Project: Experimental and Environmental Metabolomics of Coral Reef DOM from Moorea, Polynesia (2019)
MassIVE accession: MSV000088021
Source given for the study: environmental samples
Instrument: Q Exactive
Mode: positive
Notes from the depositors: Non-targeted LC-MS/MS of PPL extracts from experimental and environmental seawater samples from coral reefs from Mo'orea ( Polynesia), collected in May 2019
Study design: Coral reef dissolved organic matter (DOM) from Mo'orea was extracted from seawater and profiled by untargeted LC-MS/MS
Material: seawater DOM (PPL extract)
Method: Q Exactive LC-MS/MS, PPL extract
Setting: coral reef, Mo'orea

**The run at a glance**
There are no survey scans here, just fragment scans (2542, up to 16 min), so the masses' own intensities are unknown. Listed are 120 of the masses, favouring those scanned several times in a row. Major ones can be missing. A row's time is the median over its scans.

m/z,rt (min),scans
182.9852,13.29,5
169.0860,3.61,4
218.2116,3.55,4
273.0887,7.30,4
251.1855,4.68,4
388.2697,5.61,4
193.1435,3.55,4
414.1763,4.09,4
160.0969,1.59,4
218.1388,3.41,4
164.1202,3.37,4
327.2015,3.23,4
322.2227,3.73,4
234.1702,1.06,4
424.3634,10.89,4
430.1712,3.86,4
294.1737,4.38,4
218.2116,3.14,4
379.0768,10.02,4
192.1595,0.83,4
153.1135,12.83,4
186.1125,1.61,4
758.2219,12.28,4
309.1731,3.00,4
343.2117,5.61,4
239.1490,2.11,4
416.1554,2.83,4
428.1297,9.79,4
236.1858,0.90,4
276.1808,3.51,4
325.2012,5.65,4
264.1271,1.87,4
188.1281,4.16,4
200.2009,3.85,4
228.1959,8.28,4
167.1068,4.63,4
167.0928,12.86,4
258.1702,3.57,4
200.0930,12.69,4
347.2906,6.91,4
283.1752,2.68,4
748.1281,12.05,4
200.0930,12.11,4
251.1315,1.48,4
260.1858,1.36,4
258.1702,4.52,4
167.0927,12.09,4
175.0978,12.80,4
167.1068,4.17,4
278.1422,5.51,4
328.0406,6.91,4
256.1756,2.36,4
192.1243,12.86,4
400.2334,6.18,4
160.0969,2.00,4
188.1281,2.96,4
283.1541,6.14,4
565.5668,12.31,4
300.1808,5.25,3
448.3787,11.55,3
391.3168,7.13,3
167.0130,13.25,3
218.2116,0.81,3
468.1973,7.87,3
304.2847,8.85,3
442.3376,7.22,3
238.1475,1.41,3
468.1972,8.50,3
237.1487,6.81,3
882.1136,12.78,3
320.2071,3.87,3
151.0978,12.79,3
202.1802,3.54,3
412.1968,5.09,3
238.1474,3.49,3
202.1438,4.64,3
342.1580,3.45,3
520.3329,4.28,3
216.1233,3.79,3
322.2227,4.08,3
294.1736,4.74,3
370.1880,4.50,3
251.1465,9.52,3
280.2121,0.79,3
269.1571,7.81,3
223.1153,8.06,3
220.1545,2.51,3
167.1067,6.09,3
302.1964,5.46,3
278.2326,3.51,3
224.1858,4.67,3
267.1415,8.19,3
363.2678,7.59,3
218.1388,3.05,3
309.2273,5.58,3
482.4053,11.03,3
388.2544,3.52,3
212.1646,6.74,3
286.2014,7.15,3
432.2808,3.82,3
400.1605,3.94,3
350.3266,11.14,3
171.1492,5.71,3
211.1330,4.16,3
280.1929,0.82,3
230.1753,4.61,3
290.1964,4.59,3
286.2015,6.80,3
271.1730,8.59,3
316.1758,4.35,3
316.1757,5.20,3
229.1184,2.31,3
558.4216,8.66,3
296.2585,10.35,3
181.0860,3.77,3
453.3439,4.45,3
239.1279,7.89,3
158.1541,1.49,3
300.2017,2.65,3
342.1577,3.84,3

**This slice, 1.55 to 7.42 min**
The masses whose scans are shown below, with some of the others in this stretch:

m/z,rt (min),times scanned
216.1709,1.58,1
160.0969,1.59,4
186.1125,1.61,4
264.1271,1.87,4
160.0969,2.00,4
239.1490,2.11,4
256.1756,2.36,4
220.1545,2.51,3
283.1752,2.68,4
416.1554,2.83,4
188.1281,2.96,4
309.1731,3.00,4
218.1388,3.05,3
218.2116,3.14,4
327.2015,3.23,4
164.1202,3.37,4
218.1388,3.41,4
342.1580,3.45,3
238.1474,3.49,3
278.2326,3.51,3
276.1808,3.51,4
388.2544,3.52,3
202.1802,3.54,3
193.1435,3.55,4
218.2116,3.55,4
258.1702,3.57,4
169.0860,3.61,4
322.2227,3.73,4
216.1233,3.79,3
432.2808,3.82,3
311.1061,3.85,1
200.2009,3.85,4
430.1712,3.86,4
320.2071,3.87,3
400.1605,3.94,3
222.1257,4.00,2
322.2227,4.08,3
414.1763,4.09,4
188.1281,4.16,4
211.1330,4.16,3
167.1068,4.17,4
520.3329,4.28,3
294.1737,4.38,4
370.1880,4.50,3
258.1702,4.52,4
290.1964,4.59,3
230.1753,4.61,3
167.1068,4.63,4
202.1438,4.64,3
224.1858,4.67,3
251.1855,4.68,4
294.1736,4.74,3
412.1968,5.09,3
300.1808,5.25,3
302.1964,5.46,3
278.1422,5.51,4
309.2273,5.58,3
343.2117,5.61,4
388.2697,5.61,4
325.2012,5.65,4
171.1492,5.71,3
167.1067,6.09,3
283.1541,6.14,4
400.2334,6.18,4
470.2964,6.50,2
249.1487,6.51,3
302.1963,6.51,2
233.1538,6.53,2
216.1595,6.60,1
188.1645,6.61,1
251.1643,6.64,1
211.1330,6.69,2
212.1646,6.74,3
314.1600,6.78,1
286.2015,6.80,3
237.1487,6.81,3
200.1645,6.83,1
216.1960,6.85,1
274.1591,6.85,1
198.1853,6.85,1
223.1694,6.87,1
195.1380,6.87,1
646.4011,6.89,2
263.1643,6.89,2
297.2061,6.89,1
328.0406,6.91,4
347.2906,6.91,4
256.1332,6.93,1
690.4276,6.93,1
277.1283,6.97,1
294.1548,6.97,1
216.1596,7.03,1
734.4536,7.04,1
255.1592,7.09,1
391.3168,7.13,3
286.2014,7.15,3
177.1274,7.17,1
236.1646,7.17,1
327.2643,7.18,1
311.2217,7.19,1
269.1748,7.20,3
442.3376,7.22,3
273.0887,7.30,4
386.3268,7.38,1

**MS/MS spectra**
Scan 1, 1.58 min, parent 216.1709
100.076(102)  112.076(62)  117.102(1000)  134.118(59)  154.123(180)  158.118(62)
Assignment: Tentative composition C10H22N3O2+.

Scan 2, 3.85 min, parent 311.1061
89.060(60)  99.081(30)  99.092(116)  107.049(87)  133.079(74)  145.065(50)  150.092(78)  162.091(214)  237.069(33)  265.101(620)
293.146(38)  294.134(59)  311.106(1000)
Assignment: Losses from the precursor: CH2O2 to 265.101. Tentative composition C14H19N2O4S+.

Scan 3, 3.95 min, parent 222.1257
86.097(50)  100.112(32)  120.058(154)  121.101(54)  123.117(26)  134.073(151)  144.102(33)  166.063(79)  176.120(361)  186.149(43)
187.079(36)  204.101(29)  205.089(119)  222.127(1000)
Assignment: Losses from the precursor: HCl to 186.149, CH2O2 to 176.120, C4H8 to 166.063. C10H21ClNO2+; most likely C10H20ClNO2 as [M+H]+. No structure assigned. Class: Carboxylic acids and derivatives.

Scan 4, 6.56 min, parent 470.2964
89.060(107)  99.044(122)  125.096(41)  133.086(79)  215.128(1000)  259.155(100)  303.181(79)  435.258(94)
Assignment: C21H44NO10+; most likely C21H40O10 as [M+NH4]+. No structure assigned.
Ranked candidates for C21H40O10 [M+NH4]+:
- O=C(O)CCCCCCCC(=O)OCCOCCOCCOCCOCCOCCO (in silico): 19%
- not listed: 81%

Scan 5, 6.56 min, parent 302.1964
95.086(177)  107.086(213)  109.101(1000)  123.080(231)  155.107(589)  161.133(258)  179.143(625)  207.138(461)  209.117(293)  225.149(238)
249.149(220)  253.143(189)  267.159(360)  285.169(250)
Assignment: The ion is C15H28NO5+.

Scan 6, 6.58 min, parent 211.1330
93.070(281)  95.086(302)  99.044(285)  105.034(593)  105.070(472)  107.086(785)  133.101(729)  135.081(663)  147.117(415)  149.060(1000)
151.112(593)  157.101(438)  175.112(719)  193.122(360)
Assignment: The ion is C12H19O3+.

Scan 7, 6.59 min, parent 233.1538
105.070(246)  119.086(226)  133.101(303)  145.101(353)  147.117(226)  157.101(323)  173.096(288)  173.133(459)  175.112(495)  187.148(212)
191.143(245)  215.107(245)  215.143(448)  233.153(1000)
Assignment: The ion is C15H21O2+.

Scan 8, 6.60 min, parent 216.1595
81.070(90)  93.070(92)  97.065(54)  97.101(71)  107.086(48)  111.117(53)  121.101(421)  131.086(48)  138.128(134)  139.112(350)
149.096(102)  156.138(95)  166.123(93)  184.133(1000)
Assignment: C11H22NO3+; most likely C11H21NO3 as [M+H]+. No structure assigned. Class: Fatty Acyls.

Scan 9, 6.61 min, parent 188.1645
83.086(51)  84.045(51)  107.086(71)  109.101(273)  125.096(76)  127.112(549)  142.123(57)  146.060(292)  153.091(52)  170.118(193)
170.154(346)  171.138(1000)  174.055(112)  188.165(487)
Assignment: C10H22NO2+; most likely C10H21NO2 as [M+H]+. No structure assigned.

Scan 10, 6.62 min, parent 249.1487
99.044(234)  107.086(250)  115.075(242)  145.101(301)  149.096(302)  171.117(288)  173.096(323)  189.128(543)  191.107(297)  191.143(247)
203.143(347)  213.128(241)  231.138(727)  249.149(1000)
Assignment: The ion is C15H21O3+. Class: Prenol lipids.

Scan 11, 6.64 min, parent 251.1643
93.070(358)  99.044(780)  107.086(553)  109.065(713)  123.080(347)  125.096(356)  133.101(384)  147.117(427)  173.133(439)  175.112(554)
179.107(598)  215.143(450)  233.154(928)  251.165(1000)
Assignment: The ion is C15H23O3+.

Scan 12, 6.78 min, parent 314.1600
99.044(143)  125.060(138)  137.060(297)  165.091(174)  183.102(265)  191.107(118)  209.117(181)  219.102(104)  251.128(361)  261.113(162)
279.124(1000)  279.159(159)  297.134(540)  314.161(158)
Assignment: C15H24NO6+; most likely C15H20O6 as [M+NH4]+. No structure assigned.

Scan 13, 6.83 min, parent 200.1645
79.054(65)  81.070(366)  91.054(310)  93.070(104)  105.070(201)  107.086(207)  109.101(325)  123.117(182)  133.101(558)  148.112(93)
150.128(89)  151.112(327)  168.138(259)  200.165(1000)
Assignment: The ion is C11H22NO2+.

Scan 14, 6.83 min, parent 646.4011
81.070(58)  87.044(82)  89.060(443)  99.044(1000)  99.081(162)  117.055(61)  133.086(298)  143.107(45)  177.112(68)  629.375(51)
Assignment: C29H60NO14+; most likely C29H56O14 as [M+NH4]+. No structure assigned. Class: Carboxylic acids and derivatives.
Ranked candidates for C29H56O14 [M+NH4]+:
- C#CCOCCOCCOCCOCCOCCOCCOCCOCCOCCOCCOCCOCCOCCO: 21%
- not listed: 79%

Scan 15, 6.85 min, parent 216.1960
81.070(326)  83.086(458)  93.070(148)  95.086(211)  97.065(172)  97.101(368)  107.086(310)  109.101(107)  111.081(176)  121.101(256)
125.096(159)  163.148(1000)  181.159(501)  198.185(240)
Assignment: The ion is C12H26NO2+.

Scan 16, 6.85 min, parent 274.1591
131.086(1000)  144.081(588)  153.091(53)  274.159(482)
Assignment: C20H20N+; most likely C20H19N as [M+H]+. No structure assigned.

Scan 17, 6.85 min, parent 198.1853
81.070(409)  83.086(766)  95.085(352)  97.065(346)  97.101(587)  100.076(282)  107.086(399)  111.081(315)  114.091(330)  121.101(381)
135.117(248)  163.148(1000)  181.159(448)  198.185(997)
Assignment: The ion is C12H24NO+.

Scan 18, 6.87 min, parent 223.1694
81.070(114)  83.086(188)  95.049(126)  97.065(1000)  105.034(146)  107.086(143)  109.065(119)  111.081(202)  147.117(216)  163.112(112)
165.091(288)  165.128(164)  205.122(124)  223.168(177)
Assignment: C14H23O2+; most likely C14H22O2 as [M+H]+. No structure assigned.

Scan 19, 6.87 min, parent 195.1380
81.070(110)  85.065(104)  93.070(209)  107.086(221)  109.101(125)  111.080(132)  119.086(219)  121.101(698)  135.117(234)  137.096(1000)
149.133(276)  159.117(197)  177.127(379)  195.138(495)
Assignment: The ion is C12H19O2+.

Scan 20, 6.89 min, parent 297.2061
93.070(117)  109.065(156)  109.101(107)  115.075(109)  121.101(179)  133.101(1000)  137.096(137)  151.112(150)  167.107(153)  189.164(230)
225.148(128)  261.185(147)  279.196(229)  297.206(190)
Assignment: The ion is C17H29O4+.

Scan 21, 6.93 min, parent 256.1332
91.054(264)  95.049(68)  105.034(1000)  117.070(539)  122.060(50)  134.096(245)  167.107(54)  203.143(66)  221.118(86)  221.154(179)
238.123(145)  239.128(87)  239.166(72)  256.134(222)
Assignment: Level 3: C16H17NO2 | [M+H]+ | N-Benzoyl-L-phenylalaninol or isomer | O=C(NC(CO)Cc1ccccc1)c1ccccc1. (Benzene and substituted derivatives)

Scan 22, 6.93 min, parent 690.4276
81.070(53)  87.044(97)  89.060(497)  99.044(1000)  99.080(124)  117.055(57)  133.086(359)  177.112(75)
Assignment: C31H64NO15+; most likely C31H60O15 as [M+NH4]+. No structure assigned. Class: Organooxygen compounds.
Ranked candidates for C31H60O15 [M+NH4]+:
- C#CCOCCOCCOCCOCCOCCOCCOCCOCCOCCOCCOCCOCCOCCOCCO: 19%
- C=CC(=O)OCCOCCOCCOCCOCCOCCOCCOCCOCCOCCOCCOCCOCCOCC: 6%
- not listed: 75%

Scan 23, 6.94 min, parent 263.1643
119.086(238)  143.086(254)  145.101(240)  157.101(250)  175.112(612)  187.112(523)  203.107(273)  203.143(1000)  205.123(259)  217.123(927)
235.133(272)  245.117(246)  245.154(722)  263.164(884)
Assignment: The ion is C16H23O3+.

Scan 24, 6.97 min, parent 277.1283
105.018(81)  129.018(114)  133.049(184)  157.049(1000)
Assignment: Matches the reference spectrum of Triethyl citrate. Formula C12H20O7, ion [M+H]+, structure CCOC(=O)CC(O)(CC(=O)OCC)C(=O)OCC. (Carboxylic acids and derivatives)

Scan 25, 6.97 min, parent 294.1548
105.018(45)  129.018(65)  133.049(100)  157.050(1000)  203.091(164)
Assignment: Elutes with scan 24, and the two masses fit one molecule, C12H20O7, as [M+H]+ there and [M+NH4]+ here. Putatively Triethyl citrate (C12H20O7, [M+NH4]+): CCOC(=O)CC(O)(CC(=O)OCC)C(=O)OCC. (Organic acids and derivatives > Carboxylic acids and derivatives)

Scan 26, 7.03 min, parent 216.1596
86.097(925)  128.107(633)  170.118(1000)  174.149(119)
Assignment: Ethyl 3-(N-butylacetamido)propionate, CCCCN(CCC(=O)OCC)C(C)=O; C11H21NO3, [M+H]+. No standard was run. Class: Carboxylic acids and derivatives.
Ranked candidates for C11H21NO3 [M+H]+:
- Ethyl 3-(N-butylacetamido)propionate, CCCCN(CCC(=O)OCC)C(C)=O: 96%
- not listed: 4%

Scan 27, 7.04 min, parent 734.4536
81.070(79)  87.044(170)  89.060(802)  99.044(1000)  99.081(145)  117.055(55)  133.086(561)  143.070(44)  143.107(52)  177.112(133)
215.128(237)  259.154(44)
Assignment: C33H68NO16+; most likely C33H64O16 as [M+NH4]+. No structure assigned.

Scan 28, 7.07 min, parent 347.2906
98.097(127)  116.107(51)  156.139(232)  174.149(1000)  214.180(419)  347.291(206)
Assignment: The ion is C18H39N2O4+.

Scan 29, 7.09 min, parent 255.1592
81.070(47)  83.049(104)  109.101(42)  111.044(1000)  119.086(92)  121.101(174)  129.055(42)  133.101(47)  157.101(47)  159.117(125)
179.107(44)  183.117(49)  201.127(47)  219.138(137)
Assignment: The ion is C14H23O4+.

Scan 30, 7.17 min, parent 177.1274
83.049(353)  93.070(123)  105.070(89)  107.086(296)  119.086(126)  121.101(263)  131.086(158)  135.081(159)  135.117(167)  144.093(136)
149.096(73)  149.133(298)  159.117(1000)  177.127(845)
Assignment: The ion is C12H17O+.

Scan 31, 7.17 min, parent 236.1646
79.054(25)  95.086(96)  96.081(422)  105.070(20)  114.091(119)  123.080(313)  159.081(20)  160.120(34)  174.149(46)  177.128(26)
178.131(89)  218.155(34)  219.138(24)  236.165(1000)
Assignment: The ion is C14H22NO2+.

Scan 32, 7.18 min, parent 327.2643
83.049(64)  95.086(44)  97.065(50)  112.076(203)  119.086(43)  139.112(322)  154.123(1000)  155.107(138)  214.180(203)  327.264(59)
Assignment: The ion is C18H35N2O3+.

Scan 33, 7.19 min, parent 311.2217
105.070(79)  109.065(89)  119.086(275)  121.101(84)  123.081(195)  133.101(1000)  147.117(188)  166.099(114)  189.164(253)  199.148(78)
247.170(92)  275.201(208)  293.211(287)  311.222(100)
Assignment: The ion is C18H31O4+.

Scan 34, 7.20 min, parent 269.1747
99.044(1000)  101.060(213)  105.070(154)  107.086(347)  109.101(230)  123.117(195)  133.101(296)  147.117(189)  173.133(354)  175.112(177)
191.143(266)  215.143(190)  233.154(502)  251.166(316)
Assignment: The ion is C15H25O4+.

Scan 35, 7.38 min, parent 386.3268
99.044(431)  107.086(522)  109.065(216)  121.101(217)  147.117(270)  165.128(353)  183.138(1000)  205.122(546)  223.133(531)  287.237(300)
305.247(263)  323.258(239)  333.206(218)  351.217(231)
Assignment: Small ions: 165.128 C11H17O+, 147.117 C11H15+, 109.065 C7H9O+, 107.086 C8H11+, 99.044 C5H7O2+. Tentative formulas, best first: C22H44NO4+ 0.67.

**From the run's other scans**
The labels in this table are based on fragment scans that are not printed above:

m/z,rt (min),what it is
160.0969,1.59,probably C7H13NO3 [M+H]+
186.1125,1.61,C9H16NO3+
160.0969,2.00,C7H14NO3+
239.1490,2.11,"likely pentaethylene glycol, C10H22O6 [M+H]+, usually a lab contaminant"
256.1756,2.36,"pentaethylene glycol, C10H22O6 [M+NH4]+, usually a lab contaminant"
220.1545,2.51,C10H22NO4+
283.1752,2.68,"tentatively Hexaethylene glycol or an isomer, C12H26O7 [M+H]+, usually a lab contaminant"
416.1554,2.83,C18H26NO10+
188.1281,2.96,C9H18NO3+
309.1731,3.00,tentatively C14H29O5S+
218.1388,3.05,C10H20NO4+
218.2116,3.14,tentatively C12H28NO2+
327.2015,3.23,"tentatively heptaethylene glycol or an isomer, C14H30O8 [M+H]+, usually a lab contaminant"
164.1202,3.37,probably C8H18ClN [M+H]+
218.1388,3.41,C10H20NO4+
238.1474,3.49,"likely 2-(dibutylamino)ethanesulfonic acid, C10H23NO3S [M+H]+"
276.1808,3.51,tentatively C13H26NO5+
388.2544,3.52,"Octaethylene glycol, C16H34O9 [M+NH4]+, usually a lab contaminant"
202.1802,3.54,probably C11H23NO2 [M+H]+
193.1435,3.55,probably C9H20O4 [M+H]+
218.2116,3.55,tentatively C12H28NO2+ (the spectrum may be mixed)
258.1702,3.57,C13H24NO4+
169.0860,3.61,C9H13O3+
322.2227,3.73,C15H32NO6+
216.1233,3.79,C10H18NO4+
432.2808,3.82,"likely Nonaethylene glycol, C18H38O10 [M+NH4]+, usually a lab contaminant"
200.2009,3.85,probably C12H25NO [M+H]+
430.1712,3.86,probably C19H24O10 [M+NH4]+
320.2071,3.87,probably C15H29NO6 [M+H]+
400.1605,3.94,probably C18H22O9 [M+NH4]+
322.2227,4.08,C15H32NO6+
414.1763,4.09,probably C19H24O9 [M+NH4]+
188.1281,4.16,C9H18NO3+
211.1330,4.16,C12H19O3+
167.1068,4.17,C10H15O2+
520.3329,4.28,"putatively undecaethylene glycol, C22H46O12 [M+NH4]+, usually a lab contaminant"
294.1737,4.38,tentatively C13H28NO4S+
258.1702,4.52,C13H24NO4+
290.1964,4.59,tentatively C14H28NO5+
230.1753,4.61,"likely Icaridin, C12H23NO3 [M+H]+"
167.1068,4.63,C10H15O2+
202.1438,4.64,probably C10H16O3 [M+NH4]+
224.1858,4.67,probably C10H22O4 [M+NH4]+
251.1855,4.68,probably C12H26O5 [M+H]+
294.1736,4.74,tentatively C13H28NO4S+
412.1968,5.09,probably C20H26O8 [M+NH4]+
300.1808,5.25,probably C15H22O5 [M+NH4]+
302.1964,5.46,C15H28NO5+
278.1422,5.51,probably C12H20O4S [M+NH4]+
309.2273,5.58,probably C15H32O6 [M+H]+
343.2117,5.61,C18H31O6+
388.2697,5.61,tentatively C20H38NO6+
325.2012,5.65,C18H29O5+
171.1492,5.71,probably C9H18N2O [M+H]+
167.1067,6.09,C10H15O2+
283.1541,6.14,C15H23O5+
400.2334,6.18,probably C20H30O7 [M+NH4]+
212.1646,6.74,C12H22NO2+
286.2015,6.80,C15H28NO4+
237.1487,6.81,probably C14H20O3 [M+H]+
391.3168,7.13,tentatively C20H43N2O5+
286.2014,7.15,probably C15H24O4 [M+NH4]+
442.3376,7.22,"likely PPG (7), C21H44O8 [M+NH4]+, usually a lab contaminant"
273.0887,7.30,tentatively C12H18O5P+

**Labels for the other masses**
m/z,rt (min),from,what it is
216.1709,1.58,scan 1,tentatively C10H22N3O2+
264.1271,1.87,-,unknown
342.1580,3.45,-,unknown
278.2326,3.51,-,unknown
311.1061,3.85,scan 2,tentatively C14H19N2O4S+
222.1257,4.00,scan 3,probably C10H20ClNO2 [M+H]+
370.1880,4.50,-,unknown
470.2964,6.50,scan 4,"probably C21H40O10 [M+NH4]+, in a PEG-type series, so probably a contaminant"
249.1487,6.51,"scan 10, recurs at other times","C15H21O3+ (perhaps background, or a peak's tail)"
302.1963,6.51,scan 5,C15H28NO5+
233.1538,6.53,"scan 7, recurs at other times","C15H21O2+ (perhaps background, or a peak's tail)"
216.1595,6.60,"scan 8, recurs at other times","probably C11H21NO3 [M+H]+ (perhaps background, or a peak's tail)"
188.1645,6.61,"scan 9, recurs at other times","probably C10H21NO2 [M+H]+ (perhaps background, or a peak's tail)"
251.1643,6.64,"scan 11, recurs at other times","C15H23O3+ (perhaps background, or a peak's tail)"
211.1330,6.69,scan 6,C12H19O3+
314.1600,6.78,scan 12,probably C15H20O6 [M+NH4]+
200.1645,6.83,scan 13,C11H22NO2+
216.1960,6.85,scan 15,C12H26NO2+
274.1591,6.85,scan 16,probably C20H19N [M+H]+
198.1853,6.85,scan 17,C12H24NO+
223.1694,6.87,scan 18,probably C14H22O2 [M+H]+
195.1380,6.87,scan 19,C12H19O2+
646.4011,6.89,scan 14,"probably C29H56O14 [M+NH4]+, in a PEG-type series, so probably a contaminant"
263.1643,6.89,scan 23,C16H23O3+
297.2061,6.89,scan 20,C17H29O4+
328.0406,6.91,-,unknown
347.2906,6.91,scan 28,C18H39N2O4+
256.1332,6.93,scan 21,"tentatively N-Benzoyl-L-phenylalaninol or an isomer, C16H17NO2 [M+H]+"
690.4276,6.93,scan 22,"probably C31H60O15 [M+NH4]+, in a PEG-type series, so probably a contaminant"
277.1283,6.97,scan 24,"putatively Triethyl citrate, C12H20O7 [M+H]+, usually a lab contaminant"
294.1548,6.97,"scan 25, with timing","probably [M+NH4]+ of the molecule that gives 277.1283 (putatively Triethyl citrate), usually a lab contaminant"
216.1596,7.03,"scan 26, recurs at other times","Ethyl 3-(N-butylacetamido)propionate, C11H21NO3 [M+H]+ (perhaps background, or a peak's tail)"
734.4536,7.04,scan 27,"probably C33H64O16 [M+NH4]+, in a PEG-type series, so probably a contaminant"
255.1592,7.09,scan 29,C14H23O4+
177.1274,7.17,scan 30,C12H17O+
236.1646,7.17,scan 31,C14H22NO2+
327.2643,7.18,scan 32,C18H35N2O3+
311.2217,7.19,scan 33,C18H31O4+
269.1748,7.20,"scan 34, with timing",probably [M+H]+ of the molecule that gives 286.2014 (C15H24O4)
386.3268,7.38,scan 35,unknown

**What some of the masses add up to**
- At 6.97 min, 2 masses probably come from one molecule, putatively Triethyl citrate (C12H20O7), usually a lab contaminant: 277.1283 [M+H]+ and 294.1548 [M+NH4]+.
- At 7.15 min, 2 masses probably come from one molecule, C15H24O4: 286.2014 [M+NH4]+ and 269.1748 [M+H]+.